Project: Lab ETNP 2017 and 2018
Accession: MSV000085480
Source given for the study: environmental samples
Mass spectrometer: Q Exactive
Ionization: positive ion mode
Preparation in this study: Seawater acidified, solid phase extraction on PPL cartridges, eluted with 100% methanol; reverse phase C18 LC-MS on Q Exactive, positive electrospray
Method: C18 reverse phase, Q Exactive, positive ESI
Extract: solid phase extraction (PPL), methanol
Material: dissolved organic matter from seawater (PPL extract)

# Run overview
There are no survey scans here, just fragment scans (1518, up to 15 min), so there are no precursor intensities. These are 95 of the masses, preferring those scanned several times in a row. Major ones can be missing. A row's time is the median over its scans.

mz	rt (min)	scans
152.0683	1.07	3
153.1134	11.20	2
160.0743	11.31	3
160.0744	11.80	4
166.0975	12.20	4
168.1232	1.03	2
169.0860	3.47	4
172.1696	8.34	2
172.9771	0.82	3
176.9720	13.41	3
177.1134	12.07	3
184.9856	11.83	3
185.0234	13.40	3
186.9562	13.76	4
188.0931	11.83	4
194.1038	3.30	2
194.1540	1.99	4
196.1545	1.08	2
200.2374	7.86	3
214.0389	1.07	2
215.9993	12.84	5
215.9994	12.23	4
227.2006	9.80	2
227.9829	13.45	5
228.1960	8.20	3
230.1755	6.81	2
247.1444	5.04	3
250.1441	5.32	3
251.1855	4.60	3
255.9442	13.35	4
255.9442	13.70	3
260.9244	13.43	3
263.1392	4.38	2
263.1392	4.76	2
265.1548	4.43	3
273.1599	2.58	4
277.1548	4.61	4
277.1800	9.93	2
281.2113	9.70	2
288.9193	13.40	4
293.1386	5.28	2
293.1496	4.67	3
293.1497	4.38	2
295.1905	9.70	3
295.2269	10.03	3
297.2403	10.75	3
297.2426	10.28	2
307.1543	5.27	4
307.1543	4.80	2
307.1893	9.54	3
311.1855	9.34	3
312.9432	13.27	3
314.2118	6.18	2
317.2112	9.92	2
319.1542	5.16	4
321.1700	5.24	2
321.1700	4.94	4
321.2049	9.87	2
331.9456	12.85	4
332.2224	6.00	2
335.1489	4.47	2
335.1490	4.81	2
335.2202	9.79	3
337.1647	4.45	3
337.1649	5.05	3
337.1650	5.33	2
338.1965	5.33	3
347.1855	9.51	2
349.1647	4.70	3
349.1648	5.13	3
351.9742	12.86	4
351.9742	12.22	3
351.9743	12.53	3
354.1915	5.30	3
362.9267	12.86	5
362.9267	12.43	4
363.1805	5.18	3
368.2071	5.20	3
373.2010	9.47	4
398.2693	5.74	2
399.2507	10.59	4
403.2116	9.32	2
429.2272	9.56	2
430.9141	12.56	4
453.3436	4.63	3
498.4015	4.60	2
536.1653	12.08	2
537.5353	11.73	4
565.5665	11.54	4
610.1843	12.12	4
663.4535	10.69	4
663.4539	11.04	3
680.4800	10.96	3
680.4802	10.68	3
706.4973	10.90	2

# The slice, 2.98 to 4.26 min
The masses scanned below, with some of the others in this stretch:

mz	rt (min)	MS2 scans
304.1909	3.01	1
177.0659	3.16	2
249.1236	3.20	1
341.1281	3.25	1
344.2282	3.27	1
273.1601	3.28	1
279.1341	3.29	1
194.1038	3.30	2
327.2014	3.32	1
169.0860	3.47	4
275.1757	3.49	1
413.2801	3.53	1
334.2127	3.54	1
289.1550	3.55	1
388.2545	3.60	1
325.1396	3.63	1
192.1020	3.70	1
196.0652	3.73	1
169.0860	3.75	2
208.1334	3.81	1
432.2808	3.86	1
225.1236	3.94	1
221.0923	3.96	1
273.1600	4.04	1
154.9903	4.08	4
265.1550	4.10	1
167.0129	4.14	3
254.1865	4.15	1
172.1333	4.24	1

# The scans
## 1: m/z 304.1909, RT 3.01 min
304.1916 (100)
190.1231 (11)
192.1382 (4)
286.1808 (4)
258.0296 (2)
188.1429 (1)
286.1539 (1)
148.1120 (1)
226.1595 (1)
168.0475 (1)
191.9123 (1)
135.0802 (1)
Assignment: Ion formula C18H26NO3+; adduct and structure open.

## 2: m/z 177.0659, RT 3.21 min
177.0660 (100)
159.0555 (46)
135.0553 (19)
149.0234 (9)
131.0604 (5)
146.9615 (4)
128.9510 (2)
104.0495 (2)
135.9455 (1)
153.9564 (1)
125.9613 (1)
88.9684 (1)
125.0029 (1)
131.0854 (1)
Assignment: C9H9N2O2+; most likely C9H8N2O2 as [M+H]+. No structure assigned.

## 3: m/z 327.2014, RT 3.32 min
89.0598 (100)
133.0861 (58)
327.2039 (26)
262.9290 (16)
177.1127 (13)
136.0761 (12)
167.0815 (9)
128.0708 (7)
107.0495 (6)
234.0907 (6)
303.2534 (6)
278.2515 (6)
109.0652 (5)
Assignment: heptaethylene glycol, OCCOCCOCCOCCOCCOCCOCCO; C14H30O8, [M+H]+. No standard was run. Class: Organooxygen compounds.
Ranked candidates for C14H30O8 [M+H]+:
- 0.94 heptaethylene glycol, OCCOCCOCCOCCOCCOCCOCCO
- 0.06 other

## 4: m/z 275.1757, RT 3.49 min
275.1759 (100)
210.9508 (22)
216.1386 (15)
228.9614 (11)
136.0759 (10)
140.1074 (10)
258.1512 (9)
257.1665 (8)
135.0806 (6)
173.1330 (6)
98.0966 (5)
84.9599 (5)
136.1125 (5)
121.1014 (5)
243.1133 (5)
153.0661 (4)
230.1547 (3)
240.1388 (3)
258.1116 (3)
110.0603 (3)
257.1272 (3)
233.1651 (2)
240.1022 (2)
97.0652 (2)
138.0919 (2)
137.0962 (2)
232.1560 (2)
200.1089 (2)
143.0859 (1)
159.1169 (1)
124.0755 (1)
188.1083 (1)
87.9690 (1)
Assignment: Losses from the precursor: H2O to 257.1665, H2O + NH3 to 240.1388, C2H2O to 233.1651, CH3NO to 230.1547. Best ion formula, uncertain: C16H23N2O2+. Another ion of the same compound would help confirm this.

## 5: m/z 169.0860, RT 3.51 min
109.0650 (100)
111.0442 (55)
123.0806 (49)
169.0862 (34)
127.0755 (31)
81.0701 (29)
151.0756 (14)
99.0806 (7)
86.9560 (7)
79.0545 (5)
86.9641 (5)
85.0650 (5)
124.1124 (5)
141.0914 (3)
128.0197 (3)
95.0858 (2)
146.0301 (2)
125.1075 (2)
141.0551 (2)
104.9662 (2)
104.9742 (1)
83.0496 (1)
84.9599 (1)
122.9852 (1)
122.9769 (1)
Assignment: C9H13O3+; most likely C9H12O3 as [M+H]+. No structure assigned.
Ranked candidates for C9H12O3 [M+H]+:
- 0.40 3-methyl-2-(3-oxobutyl)-2H-furan-5-one, CC(=O)CCC1OC(=O)C=C1C
- 0.10 3,5-dimethyl-5-(2-oxopropyl)furan-2-one, CC(=O)CC1(C)C=C(C)C(=O)O1
- 0.05 CC(=O)CCC1=C(C)COC1=O (in silico)
- 0.45 other

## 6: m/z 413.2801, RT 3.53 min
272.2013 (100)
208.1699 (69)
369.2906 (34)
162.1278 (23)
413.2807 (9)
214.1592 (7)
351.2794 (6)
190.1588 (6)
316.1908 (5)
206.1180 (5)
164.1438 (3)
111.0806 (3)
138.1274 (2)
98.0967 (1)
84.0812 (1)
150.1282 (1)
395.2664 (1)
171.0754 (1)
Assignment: C25H37N2O3+; most likely C25H36N2O3 as [M+H]+. No structure assigned.

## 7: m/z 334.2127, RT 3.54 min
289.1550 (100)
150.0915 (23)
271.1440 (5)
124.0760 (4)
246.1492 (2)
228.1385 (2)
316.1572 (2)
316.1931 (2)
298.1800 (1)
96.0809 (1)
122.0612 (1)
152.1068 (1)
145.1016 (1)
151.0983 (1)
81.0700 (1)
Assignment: Losses from the precursor: C2H7N to 289.1550. Best ion formula, uncertain: C18H28N3O3+.

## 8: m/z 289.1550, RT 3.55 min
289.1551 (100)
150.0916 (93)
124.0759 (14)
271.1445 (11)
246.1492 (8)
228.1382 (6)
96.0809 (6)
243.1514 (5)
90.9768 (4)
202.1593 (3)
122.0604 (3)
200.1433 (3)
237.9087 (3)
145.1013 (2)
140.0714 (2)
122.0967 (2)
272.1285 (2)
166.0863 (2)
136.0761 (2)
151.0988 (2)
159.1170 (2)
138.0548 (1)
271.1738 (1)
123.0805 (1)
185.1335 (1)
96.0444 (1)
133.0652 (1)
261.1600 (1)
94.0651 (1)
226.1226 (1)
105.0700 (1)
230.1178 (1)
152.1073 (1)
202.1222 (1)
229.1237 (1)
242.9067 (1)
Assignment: Ion formula C16H21N2O3+; adduct and structure open.

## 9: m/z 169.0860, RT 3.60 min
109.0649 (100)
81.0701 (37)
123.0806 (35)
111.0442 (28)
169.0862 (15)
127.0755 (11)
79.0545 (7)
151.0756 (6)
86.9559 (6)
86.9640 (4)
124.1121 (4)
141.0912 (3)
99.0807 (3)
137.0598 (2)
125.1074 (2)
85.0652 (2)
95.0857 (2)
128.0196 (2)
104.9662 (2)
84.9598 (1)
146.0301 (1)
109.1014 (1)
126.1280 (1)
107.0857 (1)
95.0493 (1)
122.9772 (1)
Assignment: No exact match. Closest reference: Vanylglycol, COc1cc(C(O)CO)ccc1O ([M+H-H2O]+ 167.0703), shifted by +2.0157 (+H2). That gives C9H13O3+. Treat the relationship as a lead only.

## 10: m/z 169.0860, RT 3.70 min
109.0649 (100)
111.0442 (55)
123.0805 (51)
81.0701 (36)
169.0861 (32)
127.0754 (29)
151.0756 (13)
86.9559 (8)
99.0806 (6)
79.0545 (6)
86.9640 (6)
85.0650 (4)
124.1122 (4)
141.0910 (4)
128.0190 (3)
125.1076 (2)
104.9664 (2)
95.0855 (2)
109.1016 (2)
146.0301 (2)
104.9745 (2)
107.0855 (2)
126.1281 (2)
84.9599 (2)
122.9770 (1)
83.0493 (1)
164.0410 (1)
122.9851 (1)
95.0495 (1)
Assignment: Ion formula C9H13O3+; adduct and structure open.
Ranked candidates for C9H12O3 [M+H]+:
- 0.18 3-methyl-2-(3-oxobutyl)-2H-furan-5-one, CC(=O)CCC1OC(=O)C=C1C
- 0.04 Epoxyoxophorone, CC1(C)CC(=O)C2OC2(C)C1=O
- 0.03 2-(3-oxobutyl)cyclopentane-1,3-dione, CC(=O)CCC1C(=O)CCC1=O
- 0.03 CC(=O)CCC1=C(C)COC1=O (in silico)
- 0.72 other

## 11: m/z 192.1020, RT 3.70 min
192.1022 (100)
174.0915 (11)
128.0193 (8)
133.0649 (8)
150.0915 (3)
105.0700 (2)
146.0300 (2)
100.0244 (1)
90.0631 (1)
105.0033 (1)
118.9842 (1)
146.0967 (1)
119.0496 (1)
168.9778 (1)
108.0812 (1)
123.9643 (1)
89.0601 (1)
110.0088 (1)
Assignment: Ion formula C11H14NO2+; adduct and structure open.

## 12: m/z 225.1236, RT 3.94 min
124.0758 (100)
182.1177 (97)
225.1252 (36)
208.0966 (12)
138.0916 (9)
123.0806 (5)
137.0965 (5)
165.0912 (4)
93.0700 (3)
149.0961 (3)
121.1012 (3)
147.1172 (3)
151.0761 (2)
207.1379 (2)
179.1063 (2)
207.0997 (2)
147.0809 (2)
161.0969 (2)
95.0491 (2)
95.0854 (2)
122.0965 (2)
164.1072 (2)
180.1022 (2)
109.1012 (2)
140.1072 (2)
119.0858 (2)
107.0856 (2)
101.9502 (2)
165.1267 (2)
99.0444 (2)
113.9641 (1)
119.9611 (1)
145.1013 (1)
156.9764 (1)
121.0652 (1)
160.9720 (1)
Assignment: C11H17N2O3+; most likely C11H16N2O3 as [M+H]+. No structure assigned.
Ranked candidates for C11H16N2O3 [M+H]+:
- 0.08 Butalbital, C=CCC1(CC(C)C)C(=O)NC(=O)NC1=O
- 0.04 6-(2-oxopropyl)-1,3-diazaspiro[4.5]decane-2,4-dione, CC(=O)CC1CCCCC12NC(=O)NC2=O
- 0.88 other

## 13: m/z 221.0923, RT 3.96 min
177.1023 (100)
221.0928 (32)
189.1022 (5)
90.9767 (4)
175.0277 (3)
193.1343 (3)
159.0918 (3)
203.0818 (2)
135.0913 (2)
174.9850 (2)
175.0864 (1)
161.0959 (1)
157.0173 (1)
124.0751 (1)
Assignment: C11H13N2O3+; most likely C11H12N2O3 as [M+H]+. No structure assigned.

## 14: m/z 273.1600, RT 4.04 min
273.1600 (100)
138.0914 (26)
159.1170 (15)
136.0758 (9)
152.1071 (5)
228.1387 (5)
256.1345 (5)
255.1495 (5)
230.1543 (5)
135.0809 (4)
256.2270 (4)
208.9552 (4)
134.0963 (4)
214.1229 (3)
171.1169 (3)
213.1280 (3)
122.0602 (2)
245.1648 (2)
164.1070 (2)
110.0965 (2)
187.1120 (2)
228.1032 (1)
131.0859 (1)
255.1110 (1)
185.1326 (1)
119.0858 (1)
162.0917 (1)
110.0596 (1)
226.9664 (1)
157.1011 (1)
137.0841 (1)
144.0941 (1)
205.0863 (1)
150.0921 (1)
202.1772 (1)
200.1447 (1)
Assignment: C16H21N2O2+; most likely C16H20N2O2 as [M+H]+. No structure assigned.

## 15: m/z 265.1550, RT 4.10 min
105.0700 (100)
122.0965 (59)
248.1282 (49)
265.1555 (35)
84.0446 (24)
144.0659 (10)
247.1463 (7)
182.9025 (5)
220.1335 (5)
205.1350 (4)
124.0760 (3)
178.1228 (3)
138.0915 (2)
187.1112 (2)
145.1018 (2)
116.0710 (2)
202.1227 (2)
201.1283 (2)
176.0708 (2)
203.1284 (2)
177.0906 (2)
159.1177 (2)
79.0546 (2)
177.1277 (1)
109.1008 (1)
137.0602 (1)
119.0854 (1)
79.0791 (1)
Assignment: C14H21N2O3+; most likely C14H20N2O3 as [M+H]+. No structure assigned.
Ranked candidates for C14H20N2O3 [M+H]+:
- 0.13 COC(=O)C(N)CCC(=O)NCCc1ccccc1 (in silico)
- 0.87 other

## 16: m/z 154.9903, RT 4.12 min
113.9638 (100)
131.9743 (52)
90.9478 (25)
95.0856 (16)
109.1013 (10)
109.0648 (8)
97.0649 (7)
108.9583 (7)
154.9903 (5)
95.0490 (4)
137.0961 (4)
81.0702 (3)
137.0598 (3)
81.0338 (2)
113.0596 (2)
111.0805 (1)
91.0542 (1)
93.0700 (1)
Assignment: Probably not a sample metabolite as such: iron adduct ion, FeC4H7N2O+.

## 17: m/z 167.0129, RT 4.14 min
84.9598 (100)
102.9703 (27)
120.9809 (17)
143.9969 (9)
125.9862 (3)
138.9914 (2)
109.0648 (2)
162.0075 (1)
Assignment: Reads as inorganic or metal-containing ion.

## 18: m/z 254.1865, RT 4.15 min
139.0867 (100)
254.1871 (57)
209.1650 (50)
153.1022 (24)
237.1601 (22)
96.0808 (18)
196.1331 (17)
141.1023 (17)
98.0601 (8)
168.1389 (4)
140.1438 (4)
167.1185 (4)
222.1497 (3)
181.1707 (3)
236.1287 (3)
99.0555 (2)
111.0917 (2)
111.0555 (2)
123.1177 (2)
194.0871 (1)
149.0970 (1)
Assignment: Ion formula C13H24N3O2+; adduct and structure open. Class: Carboxylic acids and derivatives.

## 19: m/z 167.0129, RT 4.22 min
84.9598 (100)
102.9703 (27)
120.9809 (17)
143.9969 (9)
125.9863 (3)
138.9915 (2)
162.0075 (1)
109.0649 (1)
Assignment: Reads as inorganic or metal-containing ion.

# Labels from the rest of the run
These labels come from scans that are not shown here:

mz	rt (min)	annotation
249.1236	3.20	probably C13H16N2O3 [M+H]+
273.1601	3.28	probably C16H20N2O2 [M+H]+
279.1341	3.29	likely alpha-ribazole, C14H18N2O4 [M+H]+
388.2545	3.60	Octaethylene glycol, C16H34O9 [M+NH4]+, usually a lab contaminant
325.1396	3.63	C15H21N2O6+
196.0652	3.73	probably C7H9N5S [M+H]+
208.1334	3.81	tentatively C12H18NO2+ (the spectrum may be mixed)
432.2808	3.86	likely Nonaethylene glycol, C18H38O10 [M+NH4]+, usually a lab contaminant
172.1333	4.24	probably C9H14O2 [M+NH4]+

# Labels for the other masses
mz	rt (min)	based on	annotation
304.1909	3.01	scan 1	C18H26NO3+
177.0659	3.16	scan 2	probably C9H8N2O2 [M+H]+
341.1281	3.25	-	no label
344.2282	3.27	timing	probably [M+NH4]+ of the molecule that gives 327.2014 (heptaethylene glycol), usually a lab contaminant
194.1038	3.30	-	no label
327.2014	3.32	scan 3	heptaethylene glycol, C14H30O8 [M+H]+, usually a lab contaminant
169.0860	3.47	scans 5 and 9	probably C9H12O3 [M+H]+
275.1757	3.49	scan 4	tentatively C16H23N2O2+
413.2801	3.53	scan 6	probably C25H36N2O3 [M+H]+
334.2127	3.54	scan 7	tentatively C18H28N3O3+
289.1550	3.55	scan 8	C16H21N2O3+
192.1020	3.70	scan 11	C11H14NO2+
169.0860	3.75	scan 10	C9H13O3+
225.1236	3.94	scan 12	probably C11H16N2O3 [M+H]+
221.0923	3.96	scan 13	probably C11H12N2O3 [M+H]+
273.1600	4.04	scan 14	probably C16H20N2O2 [M+H]+
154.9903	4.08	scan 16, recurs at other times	probably an iron adduct ion (perhaps background, or a peak's tail)
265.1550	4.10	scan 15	probably C14H20N2O3 [M+H]+
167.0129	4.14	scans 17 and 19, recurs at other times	probably an inorganic or metal-containing ion (perhaps background, or a peak's tail)
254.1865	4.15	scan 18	C13H24N3O2+

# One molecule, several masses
- At 3.32 min, 2 masses probably come from one molecule, heptaethylene glycol (C14H30O8), usually a lab contaminant: 327.2014 [M+H]+ and 344.2282 [M+NH4]+.